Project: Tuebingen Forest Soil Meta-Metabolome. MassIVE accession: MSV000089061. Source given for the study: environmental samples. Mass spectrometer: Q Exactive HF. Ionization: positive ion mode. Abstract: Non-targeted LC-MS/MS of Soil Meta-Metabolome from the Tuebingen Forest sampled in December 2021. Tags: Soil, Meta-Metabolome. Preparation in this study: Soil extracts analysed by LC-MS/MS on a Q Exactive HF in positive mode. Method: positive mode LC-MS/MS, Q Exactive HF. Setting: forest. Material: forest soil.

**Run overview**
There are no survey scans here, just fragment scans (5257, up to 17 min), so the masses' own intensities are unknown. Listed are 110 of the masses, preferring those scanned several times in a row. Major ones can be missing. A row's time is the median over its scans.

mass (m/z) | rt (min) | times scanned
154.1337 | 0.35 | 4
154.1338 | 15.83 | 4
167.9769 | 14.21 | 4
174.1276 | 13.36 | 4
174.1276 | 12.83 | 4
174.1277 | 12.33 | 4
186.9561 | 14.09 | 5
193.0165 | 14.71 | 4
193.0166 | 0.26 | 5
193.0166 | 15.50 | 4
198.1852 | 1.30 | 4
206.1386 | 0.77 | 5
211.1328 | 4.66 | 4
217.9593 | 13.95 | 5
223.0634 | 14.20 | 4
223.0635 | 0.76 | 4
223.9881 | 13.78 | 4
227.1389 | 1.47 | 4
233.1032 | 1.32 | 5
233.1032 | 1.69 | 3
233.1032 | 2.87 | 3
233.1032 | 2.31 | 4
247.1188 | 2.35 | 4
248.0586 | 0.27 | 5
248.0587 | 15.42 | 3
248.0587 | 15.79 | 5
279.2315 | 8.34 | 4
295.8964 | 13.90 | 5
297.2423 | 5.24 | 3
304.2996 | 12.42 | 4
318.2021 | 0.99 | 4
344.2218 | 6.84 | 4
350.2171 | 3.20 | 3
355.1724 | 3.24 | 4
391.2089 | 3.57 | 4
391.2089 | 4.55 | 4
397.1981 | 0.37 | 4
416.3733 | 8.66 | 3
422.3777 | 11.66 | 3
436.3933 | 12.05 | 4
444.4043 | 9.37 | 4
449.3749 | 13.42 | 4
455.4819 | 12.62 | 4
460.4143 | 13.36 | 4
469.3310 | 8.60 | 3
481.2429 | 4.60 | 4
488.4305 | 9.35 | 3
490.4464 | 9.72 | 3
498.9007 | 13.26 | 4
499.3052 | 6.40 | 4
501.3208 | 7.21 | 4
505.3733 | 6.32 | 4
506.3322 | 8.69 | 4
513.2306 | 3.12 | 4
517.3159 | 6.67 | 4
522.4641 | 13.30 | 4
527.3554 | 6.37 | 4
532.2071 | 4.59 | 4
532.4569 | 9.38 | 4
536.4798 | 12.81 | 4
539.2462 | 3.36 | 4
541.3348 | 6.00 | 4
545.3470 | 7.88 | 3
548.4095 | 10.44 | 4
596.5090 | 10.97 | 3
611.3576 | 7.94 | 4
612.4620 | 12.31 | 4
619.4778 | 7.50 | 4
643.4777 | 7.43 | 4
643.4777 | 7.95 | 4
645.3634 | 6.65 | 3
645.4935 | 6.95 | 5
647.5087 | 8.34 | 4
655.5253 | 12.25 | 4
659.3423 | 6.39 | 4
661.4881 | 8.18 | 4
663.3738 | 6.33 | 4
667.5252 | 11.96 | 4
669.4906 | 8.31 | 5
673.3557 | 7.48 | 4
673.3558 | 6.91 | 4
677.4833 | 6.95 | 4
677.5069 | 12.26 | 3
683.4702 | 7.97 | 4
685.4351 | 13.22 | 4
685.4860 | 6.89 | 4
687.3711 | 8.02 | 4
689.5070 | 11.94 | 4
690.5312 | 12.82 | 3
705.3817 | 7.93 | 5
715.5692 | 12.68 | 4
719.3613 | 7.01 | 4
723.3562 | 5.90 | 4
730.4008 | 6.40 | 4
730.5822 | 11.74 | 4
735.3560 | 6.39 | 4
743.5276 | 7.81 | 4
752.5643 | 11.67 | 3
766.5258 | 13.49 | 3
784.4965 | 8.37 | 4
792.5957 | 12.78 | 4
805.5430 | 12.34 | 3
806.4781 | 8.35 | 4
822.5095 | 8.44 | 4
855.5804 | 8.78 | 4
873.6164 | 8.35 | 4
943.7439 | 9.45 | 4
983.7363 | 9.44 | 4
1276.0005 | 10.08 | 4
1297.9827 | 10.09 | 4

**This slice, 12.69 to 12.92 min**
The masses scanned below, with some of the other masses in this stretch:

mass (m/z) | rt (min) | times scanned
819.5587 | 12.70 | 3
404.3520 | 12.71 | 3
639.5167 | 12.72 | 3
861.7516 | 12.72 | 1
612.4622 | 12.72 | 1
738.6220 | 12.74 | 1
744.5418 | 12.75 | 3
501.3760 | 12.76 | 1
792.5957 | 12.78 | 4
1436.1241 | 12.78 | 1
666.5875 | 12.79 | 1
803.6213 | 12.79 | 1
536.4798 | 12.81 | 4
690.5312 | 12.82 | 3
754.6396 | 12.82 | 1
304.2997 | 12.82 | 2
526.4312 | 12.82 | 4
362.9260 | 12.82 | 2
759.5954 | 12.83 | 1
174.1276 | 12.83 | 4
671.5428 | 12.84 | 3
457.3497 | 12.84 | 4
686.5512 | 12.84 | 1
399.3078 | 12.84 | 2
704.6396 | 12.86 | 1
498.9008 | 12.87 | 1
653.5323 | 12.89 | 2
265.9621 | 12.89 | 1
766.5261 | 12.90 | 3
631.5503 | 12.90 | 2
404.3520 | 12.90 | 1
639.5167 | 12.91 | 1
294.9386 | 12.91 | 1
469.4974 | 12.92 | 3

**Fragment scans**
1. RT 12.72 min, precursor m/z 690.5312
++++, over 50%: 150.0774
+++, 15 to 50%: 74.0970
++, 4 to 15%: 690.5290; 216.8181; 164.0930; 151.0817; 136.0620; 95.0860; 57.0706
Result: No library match. No confident formula. Fragments with one fitting formula: 150.0774 C6H8N5+, 95.0860 C7H11+.

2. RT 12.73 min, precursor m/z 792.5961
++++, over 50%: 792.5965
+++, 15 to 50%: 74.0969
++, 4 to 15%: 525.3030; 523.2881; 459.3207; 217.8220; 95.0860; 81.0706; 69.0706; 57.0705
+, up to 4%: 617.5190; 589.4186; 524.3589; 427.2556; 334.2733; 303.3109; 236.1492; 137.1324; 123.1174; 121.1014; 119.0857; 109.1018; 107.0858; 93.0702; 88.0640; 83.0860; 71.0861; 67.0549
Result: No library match. No confident formula. Fragments with one fitting formula: 137.1324 C10H17+, 119.0857 C9H11+, 107.0858 C8H11+, 95.0860 C7H11+, 93.0702 C7H9+, 83.0860 C6H11+, 74.0969 C4H12N+.

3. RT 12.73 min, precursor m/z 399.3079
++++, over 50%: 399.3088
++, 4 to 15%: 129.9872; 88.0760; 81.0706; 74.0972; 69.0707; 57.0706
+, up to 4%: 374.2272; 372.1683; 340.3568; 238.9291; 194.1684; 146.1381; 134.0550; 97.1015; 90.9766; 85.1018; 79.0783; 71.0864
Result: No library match. No confident formula. Fragments with one fitting formula: 97.1015 C7H13+, 88.0760 C4H10NO+.

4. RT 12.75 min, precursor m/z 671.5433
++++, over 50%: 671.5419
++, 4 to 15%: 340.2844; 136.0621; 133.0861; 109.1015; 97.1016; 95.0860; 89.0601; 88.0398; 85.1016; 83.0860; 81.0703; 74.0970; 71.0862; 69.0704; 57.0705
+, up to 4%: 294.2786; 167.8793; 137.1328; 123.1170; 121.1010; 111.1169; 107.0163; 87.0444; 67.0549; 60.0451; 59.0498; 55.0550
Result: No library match. No confident formula. Fragments with one fitting formula: 137.1328 C10H17+, 136.0621 C5H6N5+, 111.1169 C8H15+, 109.1015 C8H13+, 97.1016 C7H13+, 95.0860 C7H11+, 89.0601 C4H9O2+, 88.0398 C3H6NO2+, 87.0444 C4H7O2+, 85.1016 C6H13+, 83.0860 C6H11+, 81.0703 C6H9+, 74.0970 C4H12N+, 69.0704 C5H9+.

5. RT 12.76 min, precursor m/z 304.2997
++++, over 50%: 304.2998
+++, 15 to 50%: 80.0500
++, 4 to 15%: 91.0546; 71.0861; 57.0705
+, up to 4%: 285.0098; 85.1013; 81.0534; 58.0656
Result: [M]+ of C21H38N; a weak lead is Benzododecinium, CCCCCCCCCCCC[N+](C)(C)Cc1ccccc1 or something close to it. Confidence 0.68.
Annotated peaks:
57.0705: C4H9+
58.0656: C3H8N+
71.0861: C5H11+
80.0500: C5H6N+
85.1013: C6H13+
91.0546: C7H7+
304.2998: precursor

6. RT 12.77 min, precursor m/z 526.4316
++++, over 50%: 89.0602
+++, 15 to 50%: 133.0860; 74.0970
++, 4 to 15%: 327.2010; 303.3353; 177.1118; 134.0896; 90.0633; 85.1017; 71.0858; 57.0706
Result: Best ion formula, uncertain: C27H60NO8+. Confidence 0.62. Class: Organooxygen compounds.
Annotated peaks:
57.0706: C4H9+
71.0858: C5H11+
85.1017: C6H13+
327.2010: C14H31O8+

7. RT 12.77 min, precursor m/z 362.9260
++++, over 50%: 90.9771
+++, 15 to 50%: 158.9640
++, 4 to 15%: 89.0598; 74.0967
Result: Likely salt cluster ion. Confidence 0.94.

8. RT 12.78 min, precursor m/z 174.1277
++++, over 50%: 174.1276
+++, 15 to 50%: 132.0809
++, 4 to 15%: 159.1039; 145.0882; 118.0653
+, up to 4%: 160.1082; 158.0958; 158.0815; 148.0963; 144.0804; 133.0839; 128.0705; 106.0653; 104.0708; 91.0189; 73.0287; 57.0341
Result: [M+H]+ of C12H15N, probably 2,2,4-Trimethyl-1,2-dihydroquinoline, CC1=CC(C)(C)Nc2ccccc21. Confidence 0.83. Class: Quinolines and derivatives.
Possible structures for C12H15N [M+H]+ (probability):
2,2,4-Trimethyl-1,2-dihydroquinoline, CC1=CC(C)(C)Nc2ccccc21: 0.83
not listed: 0.17
Annotated peaks:
106.0653: C7H8N+
118.0653: C8H8N+
132.0809: C9H10N+
144.0804: C10H10N+
158.0958: C11H12N+
159.1039: C11H13N+•
174.1276: precursor

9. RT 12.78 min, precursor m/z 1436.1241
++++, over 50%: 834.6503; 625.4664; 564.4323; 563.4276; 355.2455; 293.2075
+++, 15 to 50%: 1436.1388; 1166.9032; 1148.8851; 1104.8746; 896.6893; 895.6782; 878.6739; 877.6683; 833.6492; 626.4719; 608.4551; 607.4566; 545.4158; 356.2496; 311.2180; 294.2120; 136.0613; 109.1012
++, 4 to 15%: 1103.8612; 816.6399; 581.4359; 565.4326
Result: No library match. No confident formula. Fragments with one fitting formula: 109.1012 C8H13+.

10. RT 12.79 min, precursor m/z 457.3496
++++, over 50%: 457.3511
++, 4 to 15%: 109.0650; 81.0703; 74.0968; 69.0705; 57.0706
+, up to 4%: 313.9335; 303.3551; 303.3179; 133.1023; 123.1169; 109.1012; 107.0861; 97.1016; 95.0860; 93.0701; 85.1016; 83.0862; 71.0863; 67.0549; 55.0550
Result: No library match. No confident formula. Fragments with one fitting formula: 109.1012 C8H13+, 109.0650 C7H9O+, 97.1016 C7H13+, 95.0860 C7H11+, 93.0701 C7H9+, 85.1016 C6H13+, 81.0703 C6H9+, 74.0968 C4H12N+.

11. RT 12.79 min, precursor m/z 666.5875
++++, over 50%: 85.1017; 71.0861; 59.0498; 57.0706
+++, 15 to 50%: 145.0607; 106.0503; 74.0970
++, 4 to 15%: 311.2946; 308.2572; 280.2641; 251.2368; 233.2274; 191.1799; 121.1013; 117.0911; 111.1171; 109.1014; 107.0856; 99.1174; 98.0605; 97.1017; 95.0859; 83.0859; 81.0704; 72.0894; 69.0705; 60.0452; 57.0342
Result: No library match. No confident formula. Fragments with one fitting formula: 145.0607 C5H9N2O3+, 117.0911 C6H13O2+, 111.1171 C8H15+, 109.1014 C8H13+, 106.0503 C3H8NO3+, 98.0605 C5H8NO+, 97.1017 C7H13+, 95.0859 C7H11+, 85.1017 C6H13+, 83.0859 C6H11+, 81.0704 C6H9+, 74.0970 C4H12N+.

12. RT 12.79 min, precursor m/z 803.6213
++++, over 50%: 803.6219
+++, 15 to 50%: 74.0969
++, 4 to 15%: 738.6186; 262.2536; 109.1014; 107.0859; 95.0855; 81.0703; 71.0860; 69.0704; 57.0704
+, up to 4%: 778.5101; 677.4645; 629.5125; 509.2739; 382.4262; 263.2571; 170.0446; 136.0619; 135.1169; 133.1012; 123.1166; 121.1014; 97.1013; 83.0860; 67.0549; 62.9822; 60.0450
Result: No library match. No confident formula. Fragments with one fitting formula: 136.0619 C5H6N5+, 109.1014 C8H13+, 107.0859 C8H11+, 97.1013 C7H13+, 95.0855 C7H11+, 83.0860 C6H11+, 81.0703 C6H9+, 74.0969 C4H12N+, 71.0860 C5H11+, 69.0704 C5H9+.

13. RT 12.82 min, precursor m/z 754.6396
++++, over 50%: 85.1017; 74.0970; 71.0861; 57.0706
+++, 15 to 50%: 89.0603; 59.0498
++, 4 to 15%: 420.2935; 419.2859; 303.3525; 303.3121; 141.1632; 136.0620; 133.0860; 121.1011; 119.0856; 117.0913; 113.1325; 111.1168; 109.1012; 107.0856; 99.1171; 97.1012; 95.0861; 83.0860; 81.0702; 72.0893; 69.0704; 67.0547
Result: Best ion formula, uncertain: C41H88NO10+. This scan alone may not settle the call. Confidence 0.82.
Annotated peaks:
57.0706: C4H9+
59.0498: C3H7O+
67.0547: C5H7+
69.0704: C5H9+
71.0861: C5H11+
81.0702: C6H9+
83.0860: C6H11+
85.1017: C6H13+
95.0861: C7H11+
97.1012: C7H13+
99.1171: C7H15+
107.0856: C8H11+
109.1012: C8H13+
111.1168: C8H15+
113.1325: C8H17+
117.0913: C6H13O2+
119.0856: C9H11+
141.1632: C10H21+

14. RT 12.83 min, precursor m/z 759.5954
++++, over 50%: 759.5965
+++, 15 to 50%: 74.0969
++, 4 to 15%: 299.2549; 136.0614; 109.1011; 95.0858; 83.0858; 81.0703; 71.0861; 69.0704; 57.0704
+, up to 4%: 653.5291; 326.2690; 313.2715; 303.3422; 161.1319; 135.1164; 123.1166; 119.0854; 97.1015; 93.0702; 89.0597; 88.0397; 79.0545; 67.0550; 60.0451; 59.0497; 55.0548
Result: Likely formula C41H84O10 ([M+Na]+, ion C41H84NaO10+). This ion alone may not settle the call. Confidence 0.77.
Annotated peaks:
55.0548: C4H7+
57.0704: C4H9+
59.0497: C3H7O+
67.0550: C5H7+
69.0704: C5H9+
71.0861: C5H11+
79.0545: C6H7+
81.0703: C6H9+
83.0858: C6H11+
93.0702: C7H9+
95.0858: C7H11+
97.1015: C7H13+
109.1011: C8H13+
119.0854: C9H11+
161.1319: C12H17+
759.5965: precursor

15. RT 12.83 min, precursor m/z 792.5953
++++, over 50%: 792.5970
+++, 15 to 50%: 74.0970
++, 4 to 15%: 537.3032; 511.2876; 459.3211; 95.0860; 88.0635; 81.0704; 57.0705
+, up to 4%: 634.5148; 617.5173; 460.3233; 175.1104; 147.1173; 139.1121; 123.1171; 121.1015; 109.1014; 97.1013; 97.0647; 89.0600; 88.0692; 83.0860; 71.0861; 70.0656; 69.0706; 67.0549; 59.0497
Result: Best ion formula, uncertain: C41H87KNO10+. This ion alone may not settle the call. Confidence 0.65.
Annotated peaks:
57.0705: C4H9+
59.0497: C3H7O+
67.0549: C5H7+
69.0706: C5H9+
70.0656: C4H8N+
71.0861: C5H11+
74.0970: C4H12N+
81.0704: C6H9+
83.0860: C6H11+
95.0860: C7H11+
97.0647: C6H9O+
97.1013: C7H13+
109.1014: C8H13+
139.1121: C9H15O+
537.3032: C24H50KO10+
792.5970: precursor

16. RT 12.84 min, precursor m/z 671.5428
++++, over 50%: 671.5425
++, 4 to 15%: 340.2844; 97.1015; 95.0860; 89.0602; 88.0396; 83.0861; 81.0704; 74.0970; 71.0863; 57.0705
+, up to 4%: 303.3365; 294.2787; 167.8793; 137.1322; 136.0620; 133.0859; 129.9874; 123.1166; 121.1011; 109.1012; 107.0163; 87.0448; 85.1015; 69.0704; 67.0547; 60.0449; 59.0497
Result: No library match. No confident formula. Fragments with one fitting formula: 137.1322 C10H17+, 136.0620 C5H6N5+, 109.1012 C8H13+, 97.1015 C7H13+, 95.0860 C7H11+, 89.0602 C4H9O2+, 88.0396 C3H6NO2+, 85.1015 C6H13+, 83.0861 C6H11+, 81.0704 C6H9+, 74.0970 C4H12N+, 69.0704 C5H9+, 67.0547 C5H7+, 60.0449 C2H6NO+.

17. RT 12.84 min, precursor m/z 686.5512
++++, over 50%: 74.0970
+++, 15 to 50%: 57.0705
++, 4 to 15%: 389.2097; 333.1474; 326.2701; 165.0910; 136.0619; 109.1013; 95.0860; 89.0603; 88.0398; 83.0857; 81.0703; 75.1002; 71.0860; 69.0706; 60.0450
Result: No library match. No confident formula. Fragments with one fitting formula: 136.0619 C5H6N5+, 109.1013 C8H13+, 95.0860 C7H11+, 89.0603 C4H9O2+, 88.0398 C3H6NO2+, 83.0857 C6H11+, 81.0703 C6H9+, 71.0860 C5H11+.

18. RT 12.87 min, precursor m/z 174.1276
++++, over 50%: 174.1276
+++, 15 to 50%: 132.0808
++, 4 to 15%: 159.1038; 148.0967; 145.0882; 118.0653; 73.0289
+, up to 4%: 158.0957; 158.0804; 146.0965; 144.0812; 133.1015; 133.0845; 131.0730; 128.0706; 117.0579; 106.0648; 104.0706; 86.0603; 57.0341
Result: [M+H]+ of C12H15N, probably 2,2,4-Trimethyl-1,2-dihydroquinoline, CC1=CC(C)(C)Nc2ccccc21. Confidence 0.84. Class: Quinolines and derivatives.
Possible structures for C12H15N [M+H]+ (probability):
2,2,4-Trimethyl-1,2-dihydroquinoline, CC1=CC(C)(C)Nc2ccccc21: 0.84
not listed: 0.16
Annotated peaks:
106.0648: C7H8N+
118.0653: C8H8N+
132.0808: C9H10N+
144.0812: C10H10N+
146.0965: C10H12N+
158.0957: C11H12N+
159.1038: C11H13N+•
174.1276: precursor

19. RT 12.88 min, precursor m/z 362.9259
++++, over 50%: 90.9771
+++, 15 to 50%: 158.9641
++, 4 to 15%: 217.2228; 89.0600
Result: Likely salt cluster ion. Confidence 0.94.

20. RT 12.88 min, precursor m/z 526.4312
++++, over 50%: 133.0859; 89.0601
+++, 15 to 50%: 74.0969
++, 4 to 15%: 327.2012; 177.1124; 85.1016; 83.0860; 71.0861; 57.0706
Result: [M+NH4]+ of C27H56O8; a weak lead is CCCCCCCCCCCCCOCCOCCOCCOCCOCCOCCOCCO or something close to it. Confidence 0.52. Class: Organooxygen compounds.
Possible structures for C27H56O8 [M+NH4]+ (probability):
CCCCCCCCCCCCCOCCOCCOCCOCCOCCOCCOCCO: 0.40
CC(C)CCCCCCCCCCOCCOCCOCCOCCOCCOCCOCCO: 0.04
not listed: 0.56
Annotated peaks:
57.0706: C4H9+
71.0861: C5H11+
83.0860: C6H11+
85.1016: C6H13+
327.2012: C14H31O8+

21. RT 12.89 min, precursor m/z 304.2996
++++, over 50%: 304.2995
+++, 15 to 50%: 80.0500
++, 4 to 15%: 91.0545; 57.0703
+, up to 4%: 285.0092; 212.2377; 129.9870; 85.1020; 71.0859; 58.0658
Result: [M]+ of C21H38N: Cetylpyridinium, CCCCCCCCCCCCCCCC[n+]1ccccc1, or an isomer much like it. Confidence 0.91. Class: Pyridines and derivatives.
Annotated peaks:
57.0703: C4H9+
58.0658: C3H8N+
71.0859: C5H11+
80.0500: C5H6N+
85.1020: C6H13+
91.0545: C7H7+
212.2377: C14H30N+
304.2995: precursor

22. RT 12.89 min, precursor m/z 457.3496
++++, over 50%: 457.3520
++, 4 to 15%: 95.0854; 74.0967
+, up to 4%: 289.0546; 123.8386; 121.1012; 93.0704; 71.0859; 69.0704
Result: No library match. No confident formula. Fragments with one fitting formula: 95.0854 C7H11+, 93.0704 C7H9+, 74.0967 C4H12N+, 71.0859 C5H11+, 69.0704 C5H9+.

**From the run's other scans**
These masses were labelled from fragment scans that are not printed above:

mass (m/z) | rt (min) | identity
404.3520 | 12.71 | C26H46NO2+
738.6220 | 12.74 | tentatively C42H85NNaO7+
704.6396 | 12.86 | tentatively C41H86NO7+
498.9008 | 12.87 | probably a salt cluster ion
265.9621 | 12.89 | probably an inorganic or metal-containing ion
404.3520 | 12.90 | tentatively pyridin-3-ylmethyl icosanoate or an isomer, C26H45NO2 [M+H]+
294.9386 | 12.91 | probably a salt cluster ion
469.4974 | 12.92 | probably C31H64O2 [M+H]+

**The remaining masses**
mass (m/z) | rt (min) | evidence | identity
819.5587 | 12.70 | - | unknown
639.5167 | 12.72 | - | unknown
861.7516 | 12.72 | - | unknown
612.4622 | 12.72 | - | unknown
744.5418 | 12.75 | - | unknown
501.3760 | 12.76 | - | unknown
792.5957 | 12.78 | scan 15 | tentatively C41H87KNO10+
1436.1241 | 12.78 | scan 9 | unknown
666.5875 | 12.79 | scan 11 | unknown
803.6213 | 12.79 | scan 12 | unknown
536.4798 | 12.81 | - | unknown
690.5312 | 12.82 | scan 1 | unknown
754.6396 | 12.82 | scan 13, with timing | probably [M+NH4]+ of the molecule that gives 759.5954 (C41H84O10)
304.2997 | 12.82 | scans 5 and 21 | Cetylpyridinium or an isomer, C21H38N [M]+, usually a lab contaminant
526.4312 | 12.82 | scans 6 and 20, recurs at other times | tentatively CCCCCCCCCCCCCOCCOCCOCCOCCOCCOCCOCCO or an isomer, C27H56O8 [M+NH4]+, usually a lab contaminant (perhaps background, or a peak's tail)
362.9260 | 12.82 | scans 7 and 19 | probably a salt cluster ion
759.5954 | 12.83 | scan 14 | probably C41H84O10 [M+Na]+
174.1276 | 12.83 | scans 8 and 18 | likely 2,2,4-Trimethyl-1,2-dihydroquinoline, C12H15N [M+H]+, usually a lab contaminant
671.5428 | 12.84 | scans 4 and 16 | unknown
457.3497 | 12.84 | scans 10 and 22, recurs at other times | unknown (perhaps background, or a peak's tail)
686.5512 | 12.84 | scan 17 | unknown
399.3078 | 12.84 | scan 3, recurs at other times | unknown (perhaps background, or a peak's tail)
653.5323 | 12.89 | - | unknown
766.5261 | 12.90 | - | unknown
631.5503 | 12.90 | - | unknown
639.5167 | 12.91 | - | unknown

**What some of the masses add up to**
- At 12.83 min, 2 masses probably come from one molecule, C41H84O10: 759.5954 [M+Na]+ and 754.6396 [M+NH4]+.